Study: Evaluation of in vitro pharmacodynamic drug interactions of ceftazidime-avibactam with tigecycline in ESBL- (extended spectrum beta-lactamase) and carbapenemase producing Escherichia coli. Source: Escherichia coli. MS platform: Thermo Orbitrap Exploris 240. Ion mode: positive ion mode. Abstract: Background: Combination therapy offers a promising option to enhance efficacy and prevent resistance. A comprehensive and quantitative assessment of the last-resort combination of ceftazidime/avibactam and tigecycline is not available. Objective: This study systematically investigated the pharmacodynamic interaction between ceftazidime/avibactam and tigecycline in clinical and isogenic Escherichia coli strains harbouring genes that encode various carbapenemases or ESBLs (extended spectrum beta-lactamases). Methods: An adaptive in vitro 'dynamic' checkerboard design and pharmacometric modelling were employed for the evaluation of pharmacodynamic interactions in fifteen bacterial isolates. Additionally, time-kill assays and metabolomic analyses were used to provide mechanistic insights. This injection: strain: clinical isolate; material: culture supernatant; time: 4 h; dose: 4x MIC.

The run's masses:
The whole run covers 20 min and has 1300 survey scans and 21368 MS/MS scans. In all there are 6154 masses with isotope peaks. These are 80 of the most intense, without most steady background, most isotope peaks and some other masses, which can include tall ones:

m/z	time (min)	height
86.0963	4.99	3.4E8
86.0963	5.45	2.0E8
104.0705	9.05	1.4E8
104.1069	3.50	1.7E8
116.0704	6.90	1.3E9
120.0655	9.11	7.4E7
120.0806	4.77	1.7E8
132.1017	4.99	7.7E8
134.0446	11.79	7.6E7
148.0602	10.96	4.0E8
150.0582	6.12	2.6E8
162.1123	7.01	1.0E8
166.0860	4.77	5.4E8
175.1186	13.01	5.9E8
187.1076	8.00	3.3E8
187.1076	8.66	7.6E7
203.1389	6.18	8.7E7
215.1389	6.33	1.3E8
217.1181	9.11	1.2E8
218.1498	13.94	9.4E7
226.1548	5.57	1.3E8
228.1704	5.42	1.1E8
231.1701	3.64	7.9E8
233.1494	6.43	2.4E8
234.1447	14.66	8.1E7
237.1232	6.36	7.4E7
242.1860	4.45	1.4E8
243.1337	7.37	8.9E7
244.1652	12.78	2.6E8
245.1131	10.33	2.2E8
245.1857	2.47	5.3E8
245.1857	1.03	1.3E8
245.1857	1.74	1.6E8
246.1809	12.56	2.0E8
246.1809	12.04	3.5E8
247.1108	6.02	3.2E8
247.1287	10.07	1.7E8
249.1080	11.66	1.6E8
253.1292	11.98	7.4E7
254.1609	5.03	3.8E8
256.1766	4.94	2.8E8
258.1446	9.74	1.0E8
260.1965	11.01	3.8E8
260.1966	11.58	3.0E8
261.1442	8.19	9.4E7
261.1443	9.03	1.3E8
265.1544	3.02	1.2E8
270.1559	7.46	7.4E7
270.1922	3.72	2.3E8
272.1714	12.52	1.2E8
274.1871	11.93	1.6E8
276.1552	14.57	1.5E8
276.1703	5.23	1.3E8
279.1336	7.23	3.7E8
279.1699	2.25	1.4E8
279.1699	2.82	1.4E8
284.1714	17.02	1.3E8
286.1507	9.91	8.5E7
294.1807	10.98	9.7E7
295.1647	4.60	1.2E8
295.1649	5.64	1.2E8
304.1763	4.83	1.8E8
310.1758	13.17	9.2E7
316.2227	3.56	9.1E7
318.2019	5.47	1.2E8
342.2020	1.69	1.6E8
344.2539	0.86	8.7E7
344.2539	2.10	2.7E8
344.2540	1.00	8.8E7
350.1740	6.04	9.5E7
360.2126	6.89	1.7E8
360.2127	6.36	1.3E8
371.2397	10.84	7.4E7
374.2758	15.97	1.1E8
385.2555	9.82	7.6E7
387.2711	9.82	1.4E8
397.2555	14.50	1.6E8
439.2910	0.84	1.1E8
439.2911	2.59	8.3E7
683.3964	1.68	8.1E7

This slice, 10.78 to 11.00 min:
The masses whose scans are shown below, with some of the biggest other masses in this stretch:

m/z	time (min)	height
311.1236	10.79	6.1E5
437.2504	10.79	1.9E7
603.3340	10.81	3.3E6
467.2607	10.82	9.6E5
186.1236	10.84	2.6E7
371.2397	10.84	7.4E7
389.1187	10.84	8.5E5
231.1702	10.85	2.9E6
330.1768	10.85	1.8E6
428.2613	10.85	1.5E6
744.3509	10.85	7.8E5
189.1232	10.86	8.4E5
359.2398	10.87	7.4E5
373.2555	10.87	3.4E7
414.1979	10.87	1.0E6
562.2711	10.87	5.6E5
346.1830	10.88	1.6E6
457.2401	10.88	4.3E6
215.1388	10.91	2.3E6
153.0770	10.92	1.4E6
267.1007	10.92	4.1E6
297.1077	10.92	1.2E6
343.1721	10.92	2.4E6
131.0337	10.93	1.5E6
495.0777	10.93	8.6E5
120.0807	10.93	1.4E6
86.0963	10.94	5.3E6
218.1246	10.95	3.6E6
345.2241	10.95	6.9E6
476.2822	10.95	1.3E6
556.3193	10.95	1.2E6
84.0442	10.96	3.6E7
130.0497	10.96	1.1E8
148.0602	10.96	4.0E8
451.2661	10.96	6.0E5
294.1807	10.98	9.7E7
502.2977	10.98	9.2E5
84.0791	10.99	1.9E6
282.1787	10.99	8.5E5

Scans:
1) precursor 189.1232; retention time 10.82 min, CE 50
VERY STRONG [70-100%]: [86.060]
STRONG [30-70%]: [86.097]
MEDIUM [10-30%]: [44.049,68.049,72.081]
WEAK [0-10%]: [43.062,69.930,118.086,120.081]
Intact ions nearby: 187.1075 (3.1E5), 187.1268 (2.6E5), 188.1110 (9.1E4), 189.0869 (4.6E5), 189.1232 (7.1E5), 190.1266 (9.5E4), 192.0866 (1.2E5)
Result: Composition C8H17N2O3+; not identified further. Class: Carboxylic acids and derivatives. May be an in-source fragment.
Peak formulas, by exact mass: 44.049 = C2H6N+; 68.049 = C4H6N+; 72.081 = C4H10N+; 86.060 = C4H8NO+; 86.097 = C5H12N+; 118.086 = C5H12NO2+ loss of C3H5NO

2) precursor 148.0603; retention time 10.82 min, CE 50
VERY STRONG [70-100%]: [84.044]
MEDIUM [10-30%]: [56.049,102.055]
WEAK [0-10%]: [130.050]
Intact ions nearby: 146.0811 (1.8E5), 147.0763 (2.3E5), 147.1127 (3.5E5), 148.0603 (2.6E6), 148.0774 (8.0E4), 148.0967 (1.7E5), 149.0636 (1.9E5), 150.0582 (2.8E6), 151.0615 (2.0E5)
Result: glutamic acid, C5H9NO4, [M+H]+, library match (level 2). SMILES NC(CCC(=O)O)C(=O)O Stereochemistry is not determined.
Peak formulas, by exact mass: 56.049 = C3H6N+ loss of C2H4O4; 84.044 = C4H6NO+ loss of CH2O2 + H2O; 102.055 = C4H8NO2+ loss of CH2O2; 130.050 = C5H8NO3+ loss of H2O

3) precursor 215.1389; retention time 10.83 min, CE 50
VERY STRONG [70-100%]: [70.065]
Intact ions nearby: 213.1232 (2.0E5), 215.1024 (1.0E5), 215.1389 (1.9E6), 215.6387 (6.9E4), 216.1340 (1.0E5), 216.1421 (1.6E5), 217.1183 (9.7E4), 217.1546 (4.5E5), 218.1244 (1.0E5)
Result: Composition C10H19N2O3+; not identified further. Class: Carboxylic acids and derivatives. May be an in-source fragment.
Peak formulas, by exact mass: 70.065 = C4H8N+

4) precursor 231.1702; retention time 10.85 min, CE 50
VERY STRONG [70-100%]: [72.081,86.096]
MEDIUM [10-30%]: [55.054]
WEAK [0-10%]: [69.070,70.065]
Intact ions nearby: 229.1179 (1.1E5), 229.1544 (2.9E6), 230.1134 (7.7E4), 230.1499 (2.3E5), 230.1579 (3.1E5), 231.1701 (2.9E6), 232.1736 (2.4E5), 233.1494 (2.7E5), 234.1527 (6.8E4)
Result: C11H22N2O3, seen as [M+H]+. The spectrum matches ValylIsoleucine, CCC(C)C(NC(=O)C(N)C(C)C)C(=O)O (MSI level 2). Isomers are not excluded.
Peak formulas, by exact mass: 55.054 = C4H7+; 70.065 = C4H8N+; 72.081 = C4H10N+; 86.096 = C5H12N+

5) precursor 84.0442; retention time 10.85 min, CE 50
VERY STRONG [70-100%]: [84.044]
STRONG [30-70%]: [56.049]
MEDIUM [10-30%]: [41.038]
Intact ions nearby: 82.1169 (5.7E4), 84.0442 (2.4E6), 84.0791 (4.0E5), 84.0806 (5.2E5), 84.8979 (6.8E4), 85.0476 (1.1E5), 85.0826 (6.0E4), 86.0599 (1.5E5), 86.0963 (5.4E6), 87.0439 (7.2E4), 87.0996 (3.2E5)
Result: Comes out with scan 2, whose fragments include this mass, so it may be a piece formed before the scan. From this scan alone: Composition C4H6NO+; not identified further.
Peak formulas, by exact mass: 41.038 = C3H5+ loss of HNCO; 56.049 = C3H6N+ loss of CO; 84.044 = C4H6NO+ precursor

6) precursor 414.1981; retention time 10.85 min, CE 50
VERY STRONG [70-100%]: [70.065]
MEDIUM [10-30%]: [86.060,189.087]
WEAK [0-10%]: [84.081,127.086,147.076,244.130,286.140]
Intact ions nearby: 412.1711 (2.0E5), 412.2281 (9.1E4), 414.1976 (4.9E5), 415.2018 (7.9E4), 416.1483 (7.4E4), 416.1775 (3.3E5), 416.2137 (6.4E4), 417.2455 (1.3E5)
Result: Likely formula C17H27N5O7 ([M+H]+, ion C17H28N5O7+).
Peak formulas, by exact mass: 70.065 = C4H8N+; 84.081 = C5H10N+; 86.060 = C4H8NO+; 127.086 = C6H11N2O+; 147.076 = C5H11N2O3+; 189.087 = C7H13N2O4+; 244.130 = C10H18N3O4+; 286.140 = C12H20N3O5+

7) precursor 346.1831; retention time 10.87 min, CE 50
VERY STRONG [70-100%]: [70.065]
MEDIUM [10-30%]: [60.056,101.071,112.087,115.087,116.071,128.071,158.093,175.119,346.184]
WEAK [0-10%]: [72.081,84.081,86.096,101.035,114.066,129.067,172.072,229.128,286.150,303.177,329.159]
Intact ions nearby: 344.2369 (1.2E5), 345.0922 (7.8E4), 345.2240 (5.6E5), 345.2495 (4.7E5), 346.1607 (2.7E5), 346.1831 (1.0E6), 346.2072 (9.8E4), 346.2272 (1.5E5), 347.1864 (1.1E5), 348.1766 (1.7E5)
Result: Likely formula C12H23N7O5 ([M+H]+, ion C12H24N7O5+).
Possible structures for C12H23N7O5 [M+H]+ (probability): 12% CC(NC(=O)CNC(N)=O)C(=O)NC(CCCNC(=N)N)C(=O)O (in silico); 88% other
Peak formulas, by exact mass: 70.065 = C4H8N+; 72.081 = C4H10N+; 84.081 = C5H10N+; 86.096 = C5H12N+; 101.035 = C3H5N2O2+; 101.071 = C4H9N2O+; 112.087 = C5H10N3+; 114.066 = C4H8N3O+; 115.087 = C5H11N2O+; 116.071 = C5H10NO2+; 128.071 = C6H10NO2+; 129.067 = C5H9N2O2+; 172.072 = C6H10N3O3+; 175.119 = C6H15N4O2+; 303.177 = C11H23N6O4+ loss of HNCO; 346.184 = C12H24N7O5+ precursor

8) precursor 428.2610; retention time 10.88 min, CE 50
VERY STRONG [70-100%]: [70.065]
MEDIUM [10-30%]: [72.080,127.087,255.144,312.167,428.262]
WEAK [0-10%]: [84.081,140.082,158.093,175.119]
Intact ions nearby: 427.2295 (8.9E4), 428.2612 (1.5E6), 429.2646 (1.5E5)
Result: Likely formula C18H33N7O5 ([M+H]+, ion C18H34N7O5+). Class: Polypeptides.
Possible structures for C18H33N7O5 [M+H]+ (probability): 11% CC(C)C(N)C(=O)NCC(=O)N1CCCC1C(=O)NC(CCCNC(=N)N)C(=O)O (in silico); 89% other
Peak formulas, by exact mass: 70.065 = C4H8N+; 72.080 = C4H10N+; 84.081 = C5H10N+; 127.087 = C6H11N2O+; 140.082 = C6H10N3O+; 158.093 = C6H12N3O2+; 175.119 = C6H15N4O2+; 255.144 = C11H19N4O3+; 312.167 = C13H22N5O4+; 428.262 = C18H34N7O5+ precursor

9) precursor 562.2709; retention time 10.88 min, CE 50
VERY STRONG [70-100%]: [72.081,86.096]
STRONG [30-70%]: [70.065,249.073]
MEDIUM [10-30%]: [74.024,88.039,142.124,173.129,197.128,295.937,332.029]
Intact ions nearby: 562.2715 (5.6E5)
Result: Likely formula C23H39N5O11 ([M+H]+, ion C23H40N5O11+).
Peak formulas, by exact mass: 70.065 = C4H8N+; 72.081 = C4H10N+; 74.024 = C2H4NO2+; 86.096 = C5H12N+; 88.039 = C3H6NO2+; 173.129 = C8H17N2O2+; 197.128 = C10H17N2O2+; 249.073 = C8H13N2O7+

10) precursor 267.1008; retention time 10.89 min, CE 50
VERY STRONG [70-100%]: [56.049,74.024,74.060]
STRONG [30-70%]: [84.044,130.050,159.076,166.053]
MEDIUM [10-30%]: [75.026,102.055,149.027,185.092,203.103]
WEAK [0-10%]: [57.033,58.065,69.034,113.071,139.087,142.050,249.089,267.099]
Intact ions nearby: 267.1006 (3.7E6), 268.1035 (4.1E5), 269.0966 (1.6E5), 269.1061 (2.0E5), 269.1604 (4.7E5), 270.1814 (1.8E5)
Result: Likely formula C9H18N2O5S ([M+H]+, ion C9H19N2O5S+).
Possible structures for C9H18N2O5S [M+H]+ (probability): 31% CC(O)C(N)C(=O)NC(CCS(C)=O)C(=O)O; 69% other
Peak formulas, by exact mass: 56.049 = C3H6N+; 57.033 = C3H5O+; 58.065 = C3H8N+; 69.034 = C4H5O+; 74.024 = C2H4NO2+; 74.060 = C3H8NO+; 84.044 = C4H6NO+; 102.055 = C4H8NO2+; 113.071 = C5H9N2O+; 130.050 = C5H8NO3+; 139.087 = C7H11N2O+; 142.050 = C6H8NO3+; 149.027 = C5H9O3S+; 159.076 = C6H11N2O3+; 166.053 = C5H12NO3S+; 185.092 = C8H13N2O3+; 203.103 = C8H15N2O4+ loss of CH4OS; 267.099 = C9H19N2O5S+ precursor

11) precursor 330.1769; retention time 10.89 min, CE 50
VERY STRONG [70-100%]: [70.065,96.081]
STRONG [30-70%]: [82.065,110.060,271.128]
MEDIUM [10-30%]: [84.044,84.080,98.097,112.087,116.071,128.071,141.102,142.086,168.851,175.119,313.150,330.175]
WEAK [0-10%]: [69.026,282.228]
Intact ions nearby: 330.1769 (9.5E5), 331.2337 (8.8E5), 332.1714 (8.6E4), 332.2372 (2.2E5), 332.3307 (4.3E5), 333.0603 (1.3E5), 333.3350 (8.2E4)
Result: Likely formula C13H23N5O5 ([M+H]+, ion C13H24N5O5+). Class: Carboxylic acids and derivatives.
Peak formulas, by exact mass: 70.065 = C4H8N+; 82.065 = C5H8N+; 84.044 = C4H6NO+; 84.080 = C5H10N+; 96.081 = C6H10N+; 98.097 = C6H12N+; 110.060 = C6H8NO+; 112.087 = C5H10N3+; 116.071 = C5H10NO2+; 128.071 = C6H10NO2+; 141.102 = C7H13N2O+; 142.086 = C7H12NO2+; 175.119 = C6H15N4O2+; 271.128 = C12H19N2O5+ loss of CH5N3; 313.150 = C13H21N4O5+ loss of NH3; 330.175 = C13H24N5O5+ precursor

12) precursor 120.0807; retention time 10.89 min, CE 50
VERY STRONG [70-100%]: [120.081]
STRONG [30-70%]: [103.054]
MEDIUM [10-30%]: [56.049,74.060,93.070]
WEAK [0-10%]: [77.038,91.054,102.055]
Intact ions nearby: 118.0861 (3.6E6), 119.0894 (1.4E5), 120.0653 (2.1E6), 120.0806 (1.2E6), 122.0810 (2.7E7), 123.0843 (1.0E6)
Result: Composition C8H10N+; not identified further. May be an in-source fragment.
Peak formulas, by exact mass: 56.049 = C3H6N+ loss of C5H4; 77.038 = C6H5+ loss of C2H5N; 91.054 = C7H7+ loss of CH3N; 93.070 = C7H9+ loss of HCN; 103.054 = C8H7+ loss of NH3; 120.081 = C8H10N+ precursor

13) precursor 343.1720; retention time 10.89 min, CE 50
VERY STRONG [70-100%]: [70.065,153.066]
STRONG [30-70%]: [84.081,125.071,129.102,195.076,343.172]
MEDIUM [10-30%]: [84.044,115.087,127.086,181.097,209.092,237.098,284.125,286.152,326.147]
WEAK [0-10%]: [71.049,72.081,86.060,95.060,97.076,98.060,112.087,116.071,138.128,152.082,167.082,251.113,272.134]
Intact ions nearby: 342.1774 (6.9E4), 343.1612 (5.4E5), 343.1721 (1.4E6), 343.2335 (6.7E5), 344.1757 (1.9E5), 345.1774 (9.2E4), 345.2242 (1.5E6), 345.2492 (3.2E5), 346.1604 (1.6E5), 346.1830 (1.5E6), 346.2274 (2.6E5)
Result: Composition C13H23N6O5+; not identified further.
Peak formulas, by exact mass: 70.065 = C4H8N+; 71.049 = C4H7O+; 72.081 = C4H10N+; 84.044 = C4H6NO+; 84.081 = C5H10N+; 86.060 = C4H8NO+; 95.060 = C5H7N2+; 97.076 = C5H9N2+; 98.060 = C5H8NO+; 112.087 = C5H10N3+; 115.087 = C5H11N2O+; 116.071 = C5H10NO2+; 125.071 = C6H9N2O+; 127.086 = C6H11N2O+; 129.102 = C6H13N2O+; 138.128 = C9H16N+; 152.082 = C7H10N3O+; 153.066 = C7H9N2O2+; 167.082 = C8H11N2O2+; 181.097 = C9H13N2O2+; 195.076 = C9H11N2O3+; 209.092 = C10H13N2O3+; 237.098 = C10H13N4O3+; 251.113 = C11H15N4O3+ loss of C2H8N2O2; 286.152 = C11H20N5O4+ loss of C2H3NO; 326.147 = C13H20N5O5+ loss of NH3; 343.172 = C13H23N6O5+ precursor

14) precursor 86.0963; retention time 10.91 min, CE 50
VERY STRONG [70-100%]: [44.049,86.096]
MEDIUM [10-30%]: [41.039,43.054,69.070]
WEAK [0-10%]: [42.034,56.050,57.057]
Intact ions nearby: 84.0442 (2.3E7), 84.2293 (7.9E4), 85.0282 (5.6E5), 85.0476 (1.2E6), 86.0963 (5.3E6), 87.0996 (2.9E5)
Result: Composition C5H12N+; not identified further. May be an in-source fragment.
Peak formulas, by exact mass: 41.039 = C3H5+ loss of C2H7N; 42.034 = C2H4N+ loss of C3H8; 43.054 = C3H7+ loss of C2H5N; 44.049 = C2H6N+ loss of C3H6; 56.050 = C3H6N+ loss of C2H6; 69.070 = C5H9+ loss of NH3; 86.096 = C5H12N+ precursor

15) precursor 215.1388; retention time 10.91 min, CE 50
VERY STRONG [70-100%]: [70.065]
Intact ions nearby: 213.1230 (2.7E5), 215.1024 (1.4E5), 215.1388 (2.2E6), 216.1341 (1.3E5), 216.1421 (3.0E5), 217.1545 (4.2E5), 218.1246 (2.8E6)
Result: Composition C10H19N2O3+; not identified further. Class: Carboxylic acids and derivatives. May be an in-source fragment.
Peak formulas, by exact mass: 70.065 = C4H8N+

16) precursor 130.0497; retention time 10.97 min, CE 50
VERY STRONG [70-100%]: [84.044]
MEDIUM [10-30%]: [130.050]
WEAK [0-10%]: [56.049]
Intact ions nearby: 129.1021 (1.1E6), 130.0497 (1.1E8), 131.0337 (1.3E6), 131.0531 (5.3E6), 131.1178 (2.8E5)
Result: Elutes with scan 2, and the two masses fit one molecule, C5H9NO4, as [M+H]+ there and [M+H-H2O]+ here. So this ion is probably C5H8NO3+.
Possible structures for C5H7NO3 [M+H]+ (probability): 10% 5-hydroxy-2,3-dihydro-1H-pyrrole-2-carboxylic acid, O=C(O)C1CC=C(O)N1; 5% Pyroglutamic acid, O=C1CCC(C(=O)O)N1; 85% other
Peak formulas, by exact mass: 56.049 = C3H6N+ loss of C2H2O3; 84.044 = C4H6NO+ loss of CH2O2; 130.050 = C5H8NO3+ precursor

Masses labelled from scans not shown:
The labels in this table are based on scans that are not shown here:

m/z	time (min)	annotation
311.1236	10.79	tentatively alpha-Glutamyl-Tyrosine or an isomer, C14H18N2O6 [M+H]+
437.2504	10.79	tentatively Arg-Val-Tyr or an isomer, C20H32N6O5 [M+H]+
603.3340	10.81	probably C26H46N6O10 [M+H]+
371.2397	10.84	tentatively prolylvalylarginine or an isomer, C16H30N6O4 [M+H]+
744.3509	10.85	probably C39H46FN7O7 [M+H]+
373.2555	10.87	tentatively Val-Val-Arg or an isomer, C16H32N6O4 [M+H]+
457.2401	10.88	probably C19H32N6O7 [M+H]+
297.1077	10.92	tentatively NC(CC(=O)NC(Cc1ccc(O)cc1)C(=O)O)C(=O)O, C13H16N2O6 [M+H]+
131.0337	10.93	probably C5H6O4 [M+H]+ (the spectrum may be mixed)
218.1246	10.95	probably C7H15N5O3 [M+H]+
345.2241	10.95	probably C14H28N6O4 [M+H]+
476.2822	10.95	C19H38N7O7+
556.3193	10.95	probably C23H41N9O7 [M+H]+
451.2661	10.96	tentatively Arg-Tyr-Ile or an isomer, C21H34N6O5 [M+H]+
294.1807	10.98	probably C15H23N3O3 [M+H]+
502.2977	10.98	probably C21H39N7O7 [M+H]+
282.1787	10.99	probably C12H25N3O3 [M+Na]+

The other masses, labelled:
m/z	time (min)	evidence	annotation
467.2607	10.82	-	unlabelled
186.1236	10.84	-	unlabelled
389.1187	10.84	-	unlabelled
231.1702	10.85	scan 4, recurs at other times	putatively ValylIsoleucine or an isomer, C11H22N2O3 [M+H]+ (perhaps background, or a peak's tail)
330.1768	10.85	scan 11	probably C13H23N5O5 [M+H]+
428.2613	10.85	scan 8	probably C18H33N7O5 [M+H]+
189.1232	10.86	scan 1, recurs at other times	C8H17N2O3+ (perhaps background, or a peak's tail)
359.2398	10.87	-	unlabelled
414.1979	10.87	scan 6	probably C17H27N5O7 [M+H]+
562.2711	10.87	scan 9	probably C23H39N5O11 [M+H]+
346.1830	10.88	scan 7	probably C12H23N7O5 [M+H]+
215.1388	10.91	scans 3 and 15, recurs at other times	C10H19N2O3+ (perhaps background, or a peak's tail)
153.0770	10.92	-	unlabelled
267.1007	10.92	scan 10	probably C9H18N2O5S [M+H]+
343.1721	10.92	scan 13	C13H23N6O5+
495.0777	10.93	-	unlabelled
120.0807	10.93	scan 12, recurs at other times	C8H10N+ (perhaps background, or a peak's tail)
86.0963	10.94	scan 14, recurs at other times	C5H12N+ (perhaps background, or a peak's tail)
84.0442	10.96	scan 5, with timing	C4H6NO+, probably an in-source fragment of the molecule that gives 148.0602 (putatively glutamic acid)
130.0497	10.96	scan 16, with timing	probably [M+H-H2O]+ of the molecule that gives 148.0602 (putatively glutamic acid)
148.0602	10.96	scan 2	putatively glutamic acid, C5H9NO4 [M+H]+
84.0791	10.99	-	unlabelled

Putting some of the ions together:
- At 10.96 min, 3 masses probably come from one molecule, putatively glutamic acid (C5H9NO4): 148.0602 [M+H]+, 130.0497 [M+H-H2O]+ and 84.0442 fragment.